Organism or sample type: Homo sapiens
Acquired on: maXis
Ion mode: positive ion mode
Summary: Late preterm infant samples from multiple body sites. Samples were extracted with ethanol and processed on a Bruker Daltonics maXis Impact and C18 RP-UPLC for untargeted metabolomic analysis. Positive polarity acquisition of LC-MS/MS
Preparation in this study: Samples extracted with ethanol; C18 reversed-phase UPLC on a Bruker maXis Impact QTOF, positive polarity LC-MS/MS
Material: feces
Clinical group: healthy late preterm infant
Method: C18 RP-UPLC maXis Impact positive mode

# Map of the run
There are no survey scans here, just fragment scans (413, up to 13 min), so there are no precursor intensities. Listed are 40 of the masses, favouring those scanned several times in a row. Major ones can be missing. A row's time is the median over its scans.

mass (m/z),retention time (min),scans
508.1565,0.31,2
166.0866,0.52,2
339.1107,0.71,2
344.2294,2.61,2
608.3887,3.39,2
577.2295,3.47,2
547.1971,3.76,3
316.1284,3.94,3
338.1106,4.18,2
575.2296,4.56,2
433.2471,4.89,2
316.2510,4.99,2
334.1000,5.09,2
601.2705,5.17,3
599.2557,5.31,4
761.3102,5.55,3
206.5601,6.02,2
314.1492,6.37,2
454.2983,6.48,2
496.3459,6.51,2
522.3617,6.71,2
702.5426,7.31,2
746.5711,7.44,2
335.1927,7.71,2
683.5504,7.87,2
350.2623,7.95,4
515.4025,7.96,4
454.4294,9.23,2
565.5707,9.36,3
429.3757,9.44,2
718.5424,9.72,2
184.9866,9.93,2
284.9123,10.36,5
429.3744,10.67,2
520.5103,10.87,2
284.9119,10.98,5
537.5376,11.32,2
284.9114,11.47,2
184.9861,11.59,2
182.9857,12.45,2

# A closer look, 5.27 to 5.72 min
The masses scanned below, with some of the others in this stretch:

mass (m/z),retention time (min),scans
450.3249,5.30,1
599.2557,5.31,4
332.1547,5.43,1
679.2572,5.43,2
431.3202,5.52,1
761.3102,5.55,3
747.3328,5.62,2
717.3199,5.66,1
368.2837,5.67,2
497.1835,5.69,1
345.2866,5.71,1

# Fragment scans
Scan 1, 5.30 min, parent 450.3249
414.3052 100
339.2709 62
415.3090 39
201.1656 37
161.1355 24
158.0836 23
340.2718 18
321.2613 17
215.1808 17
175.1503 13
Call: [M+H]+ of C26H43NO5; probably Glycohyodeoxycholic acid, CC(CCC(=O)NCC(=O)O)C1CCC2C3CC(O)C4CC(O)CCC4(C)C3CCC12C or a near isomer. Class: Steroids and steroid derivatives.
Fragment ions:
  158.0836 C7H12NO3+
  161.1355 C12H17+
  175.1503 C13H19+
  201.1656 C15H21+
  215.1808 C16H23+
  321.2613 C24H33+
  339.2709 C24H35O+
  414.3052 C26H40NO3+ (loss of 2 H2O)

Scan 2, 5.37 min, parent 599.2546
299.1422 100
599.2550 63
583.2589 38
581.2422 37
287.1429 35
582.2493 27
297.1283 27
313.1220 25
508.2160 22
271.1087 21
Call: Ion formula probably C33H35N4O7+. A better scan would help confirm this.
Fragment ions:
  581.2422 C33H33N4O6+ (loss of H2O)
  599.2550 C33H35N4O7+ (precursor)
Chance of each structure for C33H34N4O7 [M+H]+:
  C=CC1=C(C)C(=Cc2[nH]c(C(=O)c3[nH]c(C=C4NC(=O)C(C)=C4C=C)c(C)c3CCC(=O)O)c(CCC(=O)O)c2C)NC1=O (28%)
  other (72%)

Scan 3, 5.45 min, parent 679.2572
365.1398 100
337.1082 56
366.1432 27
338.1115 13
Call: Tentative formulas, best first: C33H43O15+ 0.27; C28H43N2O17+ 0.09. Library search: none.

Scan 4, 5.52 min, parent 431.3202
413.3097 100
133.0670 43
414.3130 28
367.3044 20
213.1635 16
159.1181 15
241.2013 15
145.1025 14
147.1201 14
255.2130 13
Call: [M+H-2H2O]+ of C27H46O6; probably CC(CCCC(CO)C(=O)O)C1CCC2C3C(O)CC4CC(O)CCC4(C)C3CC(O)C12C or a near isomer. Class: Steroids and steroid derivatives.
Fragment ions:
  133.0670 C9H9O+
  145.1025 C11H13+
  159.1181 C12H15+
  213.1635 C16H21+
  255.2130 C19H27+
  367.3044 C26H39O+ (loss of CH2O2 + H2O)
  413.3097 C27H41O3+ (loss of H2O)
Chance of each structure for C27H46O6 [M+H-2H2O]+:
  CC(CCCC(CO)C(=O)O)C1CCC2C3C(O)CC4CC(O)CCC4(C)C3CC(O)C12C (30%)
  CC(CCC(O)C(C)C(=O)O)C1CCC2C3C(O)CC4CC(O)CCC4(C)C3CC(O)C12C (7%)
  CC(CC(O)CC(C)C1CCC2C3C(O)CC4CC(O)CCC4(C)C3CC(O)C12C)C(=O)O (4%)
  other (59%)

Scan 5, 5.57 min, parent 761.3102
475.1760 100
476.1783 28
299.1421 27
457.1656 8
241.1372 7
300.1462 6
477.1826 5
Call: Ion C39H45N4O12+, likely [M+H]+ of C39H44N4O12; structure open. Class: Tetrapyrroles and derivatives.
Fragment ions:
  241.1372 C15H17N2O+
Chance of each structure for C39H44N4O12 [M+H]+:
  Bilirubin glucuronide, C=CC1=C(C)C(=Cc2[nH]c(Cc3[nH]c(C=C4NC(=O)C(C)=C4C=C)c(C)c3CCC(=O)O)c(CCC(=O)OC3OC(C(=O)O)C(O)C(O)C3O)c2C)NC1=O (22%)
  mono(glucosyluronic acid)bilirubin, C=CC1=C(C)C(=Cc2[nH]c(Cc3[nH]c(C=C4NC(=O)C(C)=C4C=C)c(C)c3CCC(=O)OC3OC(C(=O)O)C(O)C(O)C3O)c(CCC(=O)O)c2C)NC1=O (13%)
  C=CC1=C(C)C(=Cc2[nH]c(Cc3[nH]c(C=C4NC(=O)C(C)=C4C=C)c(C)c3CCC(=O)O)c(CCC(=O)OC3C(O)OC(C(=O)O)C(O)C3O)c2C)NC1=O (12%)
  C=CC1=C(C)C(=Cc2[nH]c(Cc3[nH]c(C=C4NC(=O)C(C)=C4C=C)c(C)c3CCC(=O)OC3C(O)C(O)OC(C(=O)O)C3O)c(CCC(=O)O)c2C)NC1=O (4%)
  C=CC1=C(C)C(=Cc2[nH]c(Cc3[nH]c(C=C4NC(=O)C(C)=C4C=C)c(C)c3CCC(=O)O)c(CCC(=O)OC3C(O)C(O)OC(C(=O)O)C3O)c2C)NC1=O (3%)
  other (46%)

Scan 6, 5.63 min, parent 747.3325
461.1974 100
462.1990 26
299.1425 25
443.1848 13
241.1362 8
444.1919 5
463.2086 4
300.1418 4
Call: Tentatively C=CC1=C(C)C(=Cc2[nH]c(Cc3[nH]c(C=C4NC(=O)C(C)=C4C=C)c(C)c3CCC(=O)OCC3OC(O)C(O)C(O)C3O)c(CCC(=O)O)c2C)NC1=O or a related isomer (C39H46N4O11, [M+H]+).
Fragment ions:
  241.1362 C15H17N2O+
Chance of each structure for C39H46N4O11 [M+H]+:
  C=CC1=C(C)C(=Cc2[nH]c(Cc3[nH]c(C=C4NC(=O)C(C)=C4C=C)c(C)c3CCC(=O)OCC3OC(O)C(O)C(O)C3O)c(CCC(=O)O)c2C)NC1=O (8%)
  C=CC1=C(C)C(=Cc2[nH]c(Cc3[nH]c(C=C4NC(=O)C(C)=C4C=C)c(C)c3CCC(=O)O)c(CCC(=O)OC3OC(CO)C(O)C(O)C3O)c2C)NC1=O (8%)
  C=CC1=C(C)C(=Cc2[nH]c(Cc3[nH]c(C=C4NC(=O)C(C)=C4C=C)c(C)c3CCC(=O)O)c(CCC(=O)OC3C(O)OC(CO)C(O)C3O)c2C)NC1=O (in silico) (3%)
  other (81%)

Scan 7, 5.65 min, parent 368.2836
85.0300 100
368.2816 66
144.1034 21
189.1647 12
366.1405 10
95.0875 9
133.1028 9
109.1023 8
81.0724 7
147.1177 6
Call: Ion formula C21H38NO4+; adduct and structure open. Class: Fatty Acyls. A better scan would help confirm this.
Fragment ions:
  81.0724 C6H9+
  85.0300 C4H5O2+
  95.0875 C7H11+
  109.1023 C8H13+
  133.1028 C10H13+
  144.1034 C7H14NO2+
  147.1177 C11H15+
  189.1647 C14H21+
  368.2816 C21H38NO4+ (precursor)

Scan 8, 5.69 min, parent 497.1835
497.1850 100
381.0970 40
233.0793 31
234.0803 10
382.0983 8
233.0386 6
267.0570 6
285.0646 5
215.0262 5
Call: Ion C25H30NaO9+, likely [M+Na]+ of C25H30O9; structure open. Class: Benzene and substituted derivatives.
Fragment ions:
  233.0793 C11H14NaO4+
  285.0646 C12H13O8+
  381.0970 C19H18NaO7+
  497.1850 C25H30NaO9+ (precursor)

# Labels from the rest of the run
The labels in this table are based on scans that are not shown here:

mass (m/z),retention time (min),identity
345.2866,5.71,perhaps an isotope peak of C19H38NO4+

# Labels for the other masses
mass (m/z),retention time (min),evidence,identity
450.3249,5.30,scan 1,"likely Glycohyodeoxycholic acid or an isomer, C26H43NO5 [M+H]+"
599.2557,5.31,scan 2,tentatively C33H35N4O7+
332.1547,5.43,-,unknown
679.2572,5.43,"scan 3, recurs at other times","unknown (perhaps background, or a peak's tail)"
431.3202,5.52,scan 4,"likely CC(CCCC(CO)C(=O)O)C1CCC2C3C(O)CC4CC(O)CCC4(C)C3CC(O)C12C or an isomer, C27H46O6 [M+H-2H2O]+"
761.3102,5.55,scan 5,probably C39H44N4O12 [M+H]+
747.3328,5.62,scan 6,"tentatively C=CC1=C(C)C(=Cc2[nH]c(Cc3[nH]c(C=C4NC(=O)C(C)=C4C=C)c(C)c3CCC(=O)OCC3OC(O)C(O)C(O)C3O)c(CCC(=O)O)c2C)NC1=O or an isomer, C39H46N4O11 [M+H]+"
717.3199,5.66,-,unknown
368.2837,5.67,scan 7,probably C21H38NO4+
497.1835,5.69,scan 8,probably C25H30O9 [M+Na]+